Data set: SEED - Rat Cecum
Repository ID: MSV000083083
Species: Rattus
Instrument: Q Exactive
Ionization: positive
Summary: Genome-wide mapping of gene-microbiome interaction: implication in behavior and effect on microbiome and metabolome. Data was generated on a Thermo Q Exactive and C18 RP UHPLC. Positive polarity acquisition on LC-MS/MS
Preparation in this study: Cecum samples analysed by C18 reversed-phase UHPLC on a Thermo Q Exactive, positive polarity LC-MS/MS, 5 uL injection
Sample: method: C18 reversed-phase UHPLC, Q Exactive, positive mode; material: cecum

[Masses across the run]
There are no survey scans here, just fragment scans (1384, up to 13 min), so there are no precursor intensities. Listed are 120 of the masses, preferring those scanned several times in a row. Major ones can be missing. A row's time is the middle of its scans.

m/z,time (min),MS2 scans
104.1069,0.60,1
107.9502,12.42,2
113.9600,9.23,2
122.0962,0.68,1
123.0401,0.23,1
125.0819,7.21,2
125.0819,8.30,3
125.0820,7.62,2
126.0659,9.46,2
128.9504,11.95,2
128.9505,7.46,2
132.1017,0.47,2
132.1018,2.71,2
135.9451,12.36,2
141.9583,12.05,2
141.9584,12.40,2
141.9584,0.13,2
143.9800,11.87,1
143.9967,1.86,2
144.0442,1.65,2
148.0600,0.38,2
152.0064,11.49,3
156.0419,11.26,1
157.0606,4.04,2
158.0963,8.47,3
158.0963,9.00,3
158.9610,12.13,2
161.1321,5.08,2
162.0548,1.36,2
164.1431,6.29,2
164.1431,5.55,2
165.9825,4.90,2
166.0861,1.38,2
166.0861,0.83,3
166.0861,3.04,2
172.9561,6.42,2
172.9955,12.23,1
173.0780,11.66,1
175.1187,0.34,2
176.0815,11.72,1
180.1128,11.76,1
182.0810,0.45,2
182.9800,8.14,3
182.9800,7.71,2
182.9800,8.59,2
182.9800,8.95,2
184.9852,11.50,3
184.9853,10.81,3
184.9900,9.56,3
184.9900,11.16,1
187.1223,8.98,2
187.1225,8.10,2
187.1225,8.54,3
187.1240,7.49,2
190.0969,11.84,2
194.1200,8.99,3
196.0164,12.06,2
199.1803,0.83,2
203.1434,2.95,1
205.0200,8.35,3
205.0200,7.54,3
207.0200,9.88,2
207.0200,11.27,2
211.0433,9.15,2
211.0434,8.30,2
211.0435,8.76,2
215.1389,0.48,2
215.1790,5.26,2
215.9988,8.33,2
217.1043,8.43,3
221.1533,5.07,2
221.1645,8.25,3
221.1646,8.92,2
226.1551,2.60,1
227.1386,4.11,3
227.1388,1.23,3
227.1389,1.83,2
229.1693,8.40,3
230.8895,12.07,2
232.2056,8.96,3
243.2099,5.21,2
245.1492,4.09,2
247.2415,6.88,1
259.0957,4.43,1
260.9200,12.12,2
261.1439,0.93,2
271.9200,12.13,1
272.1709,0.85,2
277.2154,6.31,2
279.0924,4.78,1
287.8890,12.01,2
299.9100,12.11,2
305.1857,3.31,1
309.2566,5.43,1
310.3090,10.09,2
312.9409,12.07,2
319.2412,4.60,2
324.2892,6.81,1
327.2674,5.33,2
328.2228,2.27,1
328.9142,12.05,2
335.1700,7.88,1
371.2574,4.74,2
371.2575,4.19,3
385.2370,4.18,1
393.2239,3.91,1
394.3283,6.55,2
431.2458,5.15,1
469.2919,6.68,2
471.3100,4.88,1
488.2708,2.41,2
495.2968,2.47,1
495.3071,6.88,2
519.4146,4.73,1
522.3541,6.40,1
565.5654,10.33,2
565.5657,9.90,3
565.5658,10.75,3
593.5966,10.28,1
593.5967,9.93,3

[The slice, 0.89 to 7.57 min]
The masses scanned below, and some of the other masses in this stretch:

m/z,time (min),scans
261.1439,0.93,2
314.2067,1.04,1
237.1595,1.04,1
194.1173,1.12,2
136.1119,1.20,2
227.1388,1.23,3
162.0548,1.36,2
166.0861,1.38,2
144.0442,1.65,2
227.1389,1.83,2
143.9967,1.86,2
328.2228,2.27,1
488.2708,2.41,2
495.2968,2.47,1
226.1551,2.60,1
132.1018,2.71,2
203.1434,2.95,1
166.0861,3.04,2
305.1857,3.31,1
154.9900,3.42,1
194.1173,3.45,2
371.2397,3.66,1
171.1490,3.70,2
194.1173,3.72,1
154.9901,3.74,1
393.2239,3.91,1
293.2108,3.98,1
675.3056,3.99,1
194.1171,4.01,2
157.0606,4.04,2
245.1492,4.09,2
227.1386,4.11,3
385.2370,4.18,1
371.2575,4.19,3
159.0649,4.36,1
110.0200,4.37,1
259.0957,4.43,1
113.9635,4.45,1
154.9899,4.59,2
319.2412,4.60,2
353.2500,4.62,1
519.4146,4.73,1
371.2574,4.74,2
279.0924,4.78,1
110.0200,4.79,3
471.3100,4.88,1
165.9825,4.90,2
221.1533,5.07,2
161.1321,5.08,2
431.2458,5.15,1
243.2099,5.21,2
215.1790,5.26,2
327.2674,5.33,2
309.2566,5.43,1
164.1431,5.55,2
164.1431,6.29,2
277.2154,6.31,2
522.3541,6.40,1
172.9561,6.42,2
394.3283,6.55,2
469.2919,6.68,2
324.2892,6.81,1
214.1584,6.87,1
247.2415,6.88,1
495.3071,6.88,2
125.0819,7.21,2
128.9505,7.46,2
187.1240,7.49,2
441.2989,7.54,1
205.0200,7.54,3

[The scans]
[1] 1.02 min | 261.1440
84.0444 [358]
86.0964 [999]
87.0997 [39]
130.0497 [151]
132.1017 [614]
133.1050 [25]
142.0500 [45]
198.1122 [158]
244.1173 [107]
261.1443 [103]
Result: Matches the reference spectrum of gamma-Glutamylleucine. Formula C11H20N2O5, ion [M+H]+, structure CC(C)CC(NC(=O)CCC(N)C(=O)O)C(=O)O. Isomers are not excluded.
Peak assignments: 84.0444: C4H6NO+ | 86.0964: C5H12N+ | 130.0497: C5H8NO3+ | 132.1017: C6H14NO2+ | 142.0500: C6H8NO3+ | 198.1122: C10H16NO3+ (loss of CH5NO2) | 244.1173: C11H18NO5+ (loss of NH3) | 261.1443: precursor

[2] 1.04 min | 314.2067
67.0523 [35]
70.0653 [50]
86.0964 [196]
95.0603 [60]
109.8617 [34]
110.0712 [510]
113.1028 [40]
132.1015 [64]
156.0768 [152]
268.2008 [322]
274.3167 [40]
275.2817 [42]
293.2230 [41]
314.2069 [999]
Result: The ion is C15H28N3O4+.
Peak assignments: 70.0653: C4H8N+ | 86.0964: C5H12N+ | 95.0603: C5H7N2+ | 110.0712: C5H8N3+ | 132.1015: C6H14NO2+ | 156.0768: C6H10N3O2+ | 268.2008: C14H26N3O2+ (loss of CH2O2) | 314.2069: precursor

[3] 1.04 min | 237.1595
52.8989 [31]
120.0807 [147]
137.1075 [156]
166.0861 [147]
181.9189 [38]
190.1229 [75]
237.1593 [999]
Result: The ion is C13H21N2O2+.
Peak assignments: 120.0807: C8H10N+ | 137.1075: C8H13N2+ | 166.0861: C9H12NO2+ (loss of C4H9N) | 190.1229: C12H16NO+ (loss of CH5NO) | 237.1593: precursor

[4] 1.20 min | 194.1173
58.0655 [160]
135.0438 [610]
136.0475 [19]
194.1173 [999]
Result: Ion C11H16NO2+, likely [M+H]+ of C11H15NO2; structure open.
Peak assignments: 58.0655: C3H8N+ | 135.0438: C8H7O2+ (loss of C3H9N) | 194.1173: precursor
Possible structures for C11H15NO2 [M+H]+ (probability): 1,3-Benzodioxolylbutanamine, CCC(N)Cc1ccc2c(c1)OCO2, p=0.10 | CNC(C)Cc1cccc(C(=O)O)c1 (in silico), p=0.06 | 3-[[ethyl(methyl)amino]methyl]benzoic acid, CCN(C)Cc1cccc(C(=O)O)c1, p=0.06 | not listed, p=0.78

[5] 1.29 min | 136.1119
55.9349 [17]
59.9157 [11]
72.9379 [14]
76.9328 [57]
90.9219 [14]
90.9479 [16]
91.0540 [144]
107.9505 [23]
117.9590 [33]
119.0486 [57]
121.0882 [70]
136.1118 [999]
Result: The ion is C9H14N+.
Peak assignments: 91.0540: C7H7+ (loss of C2H7N) | 121.0882: C8H11N+• | 136.1118: precursor

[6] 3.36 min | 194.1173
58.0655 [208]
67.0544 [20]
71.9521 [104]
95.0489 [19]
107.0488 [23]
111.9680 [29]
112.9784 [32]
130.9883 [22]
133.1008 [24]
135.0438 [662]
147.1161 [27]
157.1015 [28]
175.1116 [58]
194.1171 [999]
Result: Ion C11H16NO2+, likely [M]+ of C11H16NO2; structure open.
Peak assignments: 58.0655: C3H8N+ | 135.0438: C8H7O2+ (loss of C3H9N) | 194.1171: precursor
Possible structures for C11H16NO2 [M]+ (probability): (4-carboxyphenyl)methyl-trimethylazanium, C[N+](C)(C)Cc1ccc(C(=O)O)cc1, p=0.48 | (3-carboxyphenyl)methyl-trimethylazanium, C[N+](C)(C)Cc1cccc(C(=O)O)c1, p=0.03 | not listed, p=0.49

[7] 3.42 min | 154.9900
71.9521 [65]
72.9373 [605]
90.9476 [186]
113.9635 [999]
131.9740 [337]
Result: Reads as inorganic or metal-containing ion.

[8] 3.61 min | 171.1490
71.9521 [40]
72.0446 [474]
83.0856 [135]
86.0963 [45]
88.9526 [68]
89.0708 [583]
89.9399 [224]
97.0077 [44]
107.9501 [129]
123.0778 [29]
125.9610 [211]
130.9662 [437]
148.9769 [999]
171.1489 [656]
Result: Tentative composition C9H19N2O+.

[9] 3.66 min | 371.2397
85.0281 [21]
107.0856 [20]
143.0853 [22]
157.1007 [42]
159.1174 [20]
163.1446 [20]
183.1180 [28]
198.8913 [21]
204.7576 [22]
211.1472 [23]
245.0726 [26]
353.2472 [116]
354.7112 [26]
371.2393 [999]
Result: Fragments with one fitting formula: 159.1174 C12H15+, 157.1007 C12H13+, 143.0853 C11H11+, 107.0856 C8H11+, 85.0281 C4H5O2+.

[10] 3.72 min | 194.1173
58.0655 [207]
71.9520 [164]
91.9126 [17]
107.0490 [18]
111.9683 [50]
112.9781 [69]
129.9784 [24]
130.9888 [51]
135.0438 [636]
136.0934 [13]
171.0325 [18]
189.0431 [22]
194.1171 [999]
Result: Ion C11H16NO2+, likely [M]+ of C11H16NO2; structure open.
Peak assignments: 58.0655: C3H8N+ | 135.0438: C8H7O2+ (loss of C3H9N) | 194.1171: precursor
Possible structures for C11H16NO2 [M]+ (probability): (4-carboxyphenyl)methyl-trimethylazanium, C[N+](C)(C)Cc1ccc(C(=O)O)cc1, p=0.48 | (3-carboxyphenyl)methyl-trimethylazanium, C[N+](C)(C)Cc1cccc(C(=O)O)c1, p=0.03 | not listed, p=0.49

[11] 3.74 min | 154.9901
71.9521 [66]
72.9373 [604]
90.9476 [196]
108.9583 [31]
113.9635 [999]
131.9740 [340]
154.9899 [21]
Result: Reads as inorganic or metal-containing ion.

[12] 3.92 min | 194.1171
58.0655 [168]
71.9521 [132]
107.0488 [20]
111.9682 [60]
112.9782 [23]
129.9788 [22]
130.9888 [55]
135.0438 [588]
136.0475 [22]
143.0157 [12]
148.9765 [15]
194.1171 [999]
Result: Ion C11H16NO2+, likely [M]+ of C11H16NO2; structure open.
Peak assignments: 58.0655: C3H8N+ | 135.0438: C8H7O2+ (loss of C3H9N) | 194.1171: precursor
Possible structures for C11H16NO2 [M]+ (probability): (4-carboxyphenyl)methyl-trimethylazanium, C[N+](C)(C)Cc1ccc(C(=O)O)cc1, p=0.48 | (3-carboxyphenyl)methyl-trimethylazanium, C[N+](C)(C)Cc1cccc(C(=O)O)c1, p=0.03 | not listed, p=0.49

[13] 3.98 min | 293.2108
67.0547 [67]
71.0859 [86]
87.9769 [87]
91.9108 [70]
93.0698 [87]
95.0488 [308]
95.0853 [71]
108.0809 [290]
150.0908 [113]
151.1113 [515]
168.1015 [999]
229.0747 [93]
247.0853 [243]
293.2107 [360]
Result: The ion is C18H29O3+. This scan alone may not settle the call. Some main peaks are unassigned, so the spectrum may be mixed.

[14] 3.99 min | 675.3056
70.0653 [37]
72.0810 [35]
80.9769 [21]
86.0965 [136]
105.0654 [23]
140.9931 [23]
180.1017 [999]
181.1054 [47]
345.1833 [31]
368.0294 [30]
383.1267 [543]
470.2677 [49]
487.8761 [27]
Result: Tentative formulas, best first: C41H43N2O7+, score 0.10. Fragments with one fitting formula: 86.0965 C5H12N+.

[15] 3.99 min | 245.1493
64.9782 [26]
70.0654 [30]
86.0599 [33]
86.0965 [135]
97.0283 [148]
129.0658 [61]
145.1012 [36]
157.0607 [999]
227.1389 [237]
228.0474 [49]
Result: Ion C11H21N2O4+, likely [M+H]+ of C11H20N2O4; structure open.
Peak assignments: 86.0965: C5H12N+ | 97.0283: C5H5O2+ | 129.0658: C5H9N2O2+ | 157.0607: C6H9N2O3+ (loss of C5H12O) | 227.1389: C11H19N2O3+ (loss of H2O)

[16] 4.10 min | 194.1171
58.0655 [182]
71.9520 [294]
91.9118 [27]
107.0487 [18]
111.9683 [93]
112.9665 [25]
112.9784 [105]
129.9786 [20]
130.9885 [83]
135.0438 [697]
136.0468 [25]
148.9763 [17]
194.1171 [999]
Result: Ion C11H16NO2+, likely [M]+ of C11H16NO2; structure open.
Peak assignments: 58.0655: C3H8N+ | 135.0438: C8H7O2+ (loss of C3H9N) | 194.1171: precursor
Possible structures for C11H16NO2 [M]+ (probability): (4-carboxyphenyl)methyl-trimethylazanium, C[N+](C)(C)Cc1ccc(C(=O)O)cc1, p=0.48 | (3-carboxyphenyl)methyl-trimethylazanium, C[N+](C)(C)Cc1cccc(C(=O)O)c1, p=0.03 | not listed, p=0.49

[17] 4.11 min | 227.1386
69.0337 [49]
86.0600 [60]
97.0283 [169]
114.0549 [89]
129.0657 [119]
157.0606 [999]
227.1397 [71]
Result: Appears at about the same time as scan 15, and the two masses fit one molecule, C11H20N2O4, as [M+H]+ there and [M+H-H2O]+ here. Going by this scan only: Likely pentobarbital, CCCC(C)C1(CC)C(=O)NC(=O)NC1=O (C11H18N2O3, [M+H]+).
Peak assignments: 69.0337: C4H5O+ | 86.0600: C4H8NO+ | 97.0283: C5H5O2+ | 114.0549: C5H8NO2+ | 129.0657: C5H9N2O2+ (loss of C6H10O) | 157.0606: C6H9N2O3+ (piece *C1(CC)C(=O)NC(=O)NC1=O) | 227.1397: precursor
Possible structures for C11H18N2O3 [M+H]+ (probability): pentobarbital, CCCC(C)C1(CC)C(=O)NC(=O)NC1=O, p=0.74 | not listed, p=0.26

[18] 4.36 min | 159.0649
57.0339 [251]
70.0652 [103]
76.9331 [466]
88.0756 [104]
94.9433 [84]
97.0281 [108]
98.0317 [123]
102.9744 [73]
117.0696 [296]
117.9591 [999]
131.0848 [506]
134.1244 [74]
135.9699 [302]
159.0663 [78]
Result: Reads as inorganic or metal-containing ion. This scan alone may not settle the call.

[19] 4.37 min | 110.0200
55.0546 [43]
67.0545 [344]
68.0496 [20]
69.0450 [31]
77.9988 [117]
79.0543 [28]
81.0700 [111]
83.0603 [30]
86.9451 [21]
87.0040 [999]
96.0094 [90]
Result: Reads as inorganic or metal-containing ion. This scan alone may not settle the call.

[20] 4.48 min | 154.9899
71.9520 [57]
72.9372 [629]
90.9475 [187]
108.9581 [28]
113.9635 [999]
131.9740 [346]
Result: Reads as inorganic or metal-containing ion.

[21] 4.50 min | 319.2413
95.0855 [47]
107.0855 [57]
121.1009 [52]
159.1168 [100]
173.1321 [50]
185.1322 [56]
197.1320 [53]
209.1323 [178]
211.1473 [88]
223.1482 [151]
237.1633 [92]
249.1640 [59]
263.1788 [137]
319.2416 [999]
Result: Tentative composition C24H31+.
Peak assignments: 95.0855: C7H11+ | 107.0855: C8H11+ | 121.1009: C9H13+ | 159.1168: C12H15+ | 173.1321: C13H17+ | 185.1322: C14H17+ | 197.1320: C15H17+ | 209.1323: C16H17+ | 211.1473: C16H19+ | 223.1482: C17H19+ (loss of C7H12) | 237.1633: C18H21+ (loss of C6H10) | 249.1640: C19H21+ (loss of C5H10) | 263.1788: C20H23+ (loss of C4H8) | 319.2416: precursor

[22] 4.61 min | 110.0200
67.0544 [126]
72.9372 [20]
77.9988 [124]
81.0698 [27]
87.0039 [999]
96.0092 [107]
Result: Reads as inorganic or metal-containing ion. This scan alone may not settle the call.

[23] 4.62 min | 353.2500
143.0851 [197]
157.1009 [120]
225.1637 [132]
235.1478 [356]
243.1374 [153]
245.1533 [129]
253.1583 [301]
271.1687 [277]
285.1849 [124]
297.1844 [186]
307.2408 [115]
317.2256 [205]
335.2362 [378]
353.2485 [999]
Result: Fragments with one fitting formula: 143.0851 C11H11+.

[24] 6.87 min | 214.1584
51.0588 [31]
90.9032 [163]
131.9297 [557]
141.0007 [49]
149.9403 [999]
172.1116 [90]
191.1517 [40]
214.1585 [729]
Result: Reads as inorganic or metal-containing ion.

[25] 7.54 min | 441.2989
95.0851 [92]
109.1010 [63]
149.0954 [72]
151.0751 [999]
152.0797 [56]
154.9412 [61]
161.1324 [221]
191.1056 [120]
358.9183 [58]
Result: Tentatively 13'-carboxy-gamma-tocotrienol, CC(=CCCC(C)=CCCC1(C)CCc2cc(O)c(C)c(C)c2O1)CCC=C(C)C(=O)O or a related isomer (C28H40O4, [M+H]+). Likely class: Prenol lipids.
Peak assignments: 95.0851: C7H11+ | 109.1010: C8H13+ | 149.0954: C10H13O+ | 151.0751: C9H11O2+ | 161.1324: C12H17+ | 191.1056: C12H15O2+
Possible structures for C28H40O4 [M+H]+ (probability): 13'-carboxy-gamma-tocotrienol, CC(=CCCC(C)=CCCC1(C)CCc2cc(O)c(C)c(C)c2O1)CCC=C(C)C(=O)O, p=0.41 | CC(=CCCC(C)=CCCC1(C)CCc2c(C)c(O)cc(C)c2O1)CCC=C(C)C(=O)O, p=0.05 | not listed, p=0.54

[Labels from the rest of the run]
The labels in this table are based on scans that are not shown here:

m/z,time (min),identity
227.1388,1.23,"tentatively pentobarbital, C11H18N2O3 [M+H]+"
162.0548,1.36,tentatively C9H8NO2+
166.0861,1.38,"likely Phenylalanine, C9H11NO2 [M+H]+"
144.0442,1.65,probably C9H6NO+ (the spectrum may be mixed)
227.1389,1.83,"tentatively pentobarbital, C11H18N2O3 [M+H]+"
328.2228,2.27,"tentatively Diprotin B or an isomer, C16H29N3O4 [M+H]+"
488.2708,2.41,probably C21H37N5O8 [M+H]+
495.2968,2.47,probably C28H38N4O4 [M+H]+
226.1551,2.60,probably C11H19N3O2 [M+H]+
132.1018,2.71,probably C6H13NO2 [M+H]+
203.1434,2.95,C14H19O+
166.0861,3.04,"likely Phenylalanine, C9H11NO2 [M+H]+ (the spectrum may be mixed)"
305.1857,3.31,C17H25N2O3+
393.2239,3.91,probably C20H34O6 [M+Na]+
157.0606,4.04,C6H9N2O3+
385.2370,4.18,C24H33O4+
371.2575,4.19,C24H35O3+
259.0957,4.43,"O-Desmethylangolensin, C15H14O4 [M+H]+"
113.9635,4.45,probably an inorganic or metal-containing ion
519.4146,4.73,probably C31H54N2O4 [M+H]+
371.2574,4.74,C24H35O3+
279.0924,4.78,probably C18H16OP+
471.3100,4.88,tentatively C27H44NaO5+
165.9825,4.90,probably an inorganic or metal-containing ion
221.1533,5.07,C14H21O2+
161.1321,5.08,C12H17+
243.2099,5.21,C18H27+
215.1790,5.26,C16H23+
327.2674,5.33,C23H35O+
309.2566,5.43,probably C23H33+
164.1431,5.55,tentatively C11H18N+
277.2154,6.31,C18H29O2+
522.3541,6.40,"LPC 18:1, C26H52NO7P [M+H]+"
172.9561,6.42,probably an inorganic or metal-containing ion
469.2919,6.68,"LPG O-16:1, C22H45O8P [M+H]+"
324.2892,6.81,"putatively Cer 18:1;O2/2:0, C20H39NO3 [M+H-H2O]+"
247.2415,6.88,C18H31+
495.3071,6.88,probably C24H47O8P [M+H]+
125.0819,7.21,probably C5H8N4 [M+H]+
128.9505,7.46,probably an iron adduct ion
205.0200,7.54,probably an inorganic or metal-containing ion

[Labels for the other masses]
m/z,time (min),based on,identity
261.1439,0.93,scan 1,"putatively gamma-Glutamylleucine or an isomer, C11H20N2O5 [M+H]+"
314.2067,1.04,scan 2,C15H28N3O4+
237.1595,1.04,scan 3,C13H21N2O2+
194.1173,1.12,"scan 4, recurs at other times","probably C11H15NO2 [M+H]+ (perhaps background, or a peak's tail)"
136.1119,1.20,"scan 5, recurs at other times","C9H14N+ (perhaps background, or a peak's tail)"
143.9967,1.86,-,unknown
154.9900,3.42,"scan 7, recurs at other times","probably an inorganic or metal-containing ion (perhaps background, or a peak's tail)"
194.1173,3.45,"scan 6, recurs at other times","probably C11H16NO2 [M]+ (perhaps background, or a peak's tail)"
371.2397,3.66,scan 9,unknown
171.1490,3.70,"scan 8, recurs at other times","tentatively C9H19N2O+ (perhaps background, or a peak's tail)"
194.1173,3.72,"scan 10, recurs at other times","probably C11H16NO2 [M]+ (perhaps background, or a peak's tail)"
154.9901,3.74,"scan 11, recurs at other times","probably an inorganic or metal-containing ion (perhaps background, or a peak's tail)"
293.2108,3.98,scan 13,probably C18H29O3+ (the spectrum may be mixed)
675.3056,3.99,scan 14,unknown
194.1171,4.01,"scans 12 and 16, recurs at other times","probably C11H16NO2 [M]+ (perhaps background, or a peak's tail)"
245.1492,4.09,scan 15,probably C11H20N2O4 [M+H]+
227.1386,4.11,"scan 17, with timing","likely pentobarbital, C11H18N2O3 [M+H]+, though it may just be [M+H-H2O]+ of the molecule that gives 245.1492 (C11H20N2O4)"
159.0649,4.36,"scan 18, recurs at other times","probably an inorganic or metal-containing ion (perhaps background, or a peak's tail)"
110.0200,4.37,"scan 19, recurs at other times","probably an inorganic or metal-containing ion (perhaps background, or a peak's tail)"
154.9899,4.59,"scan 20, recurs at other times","probably an inorganic or metal-containing ion (perhaps background, or a peak's tail)"
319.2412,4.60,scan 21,tentatively C24H31+
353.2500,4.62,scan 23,unknown
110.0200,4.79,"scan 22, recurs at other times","probably an inorganic or metal-containing ion (perhaps background, or a peak's tail)"
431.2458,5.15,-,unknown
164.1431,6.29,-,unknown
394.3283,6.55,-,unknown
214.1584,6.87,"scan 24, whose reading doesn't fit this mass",unknown
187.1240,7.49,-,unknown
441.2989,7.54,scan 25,"tentatively 13'-carboxy-gamma-tocotrienol or an isomer, C28H40O4 [M+H]+"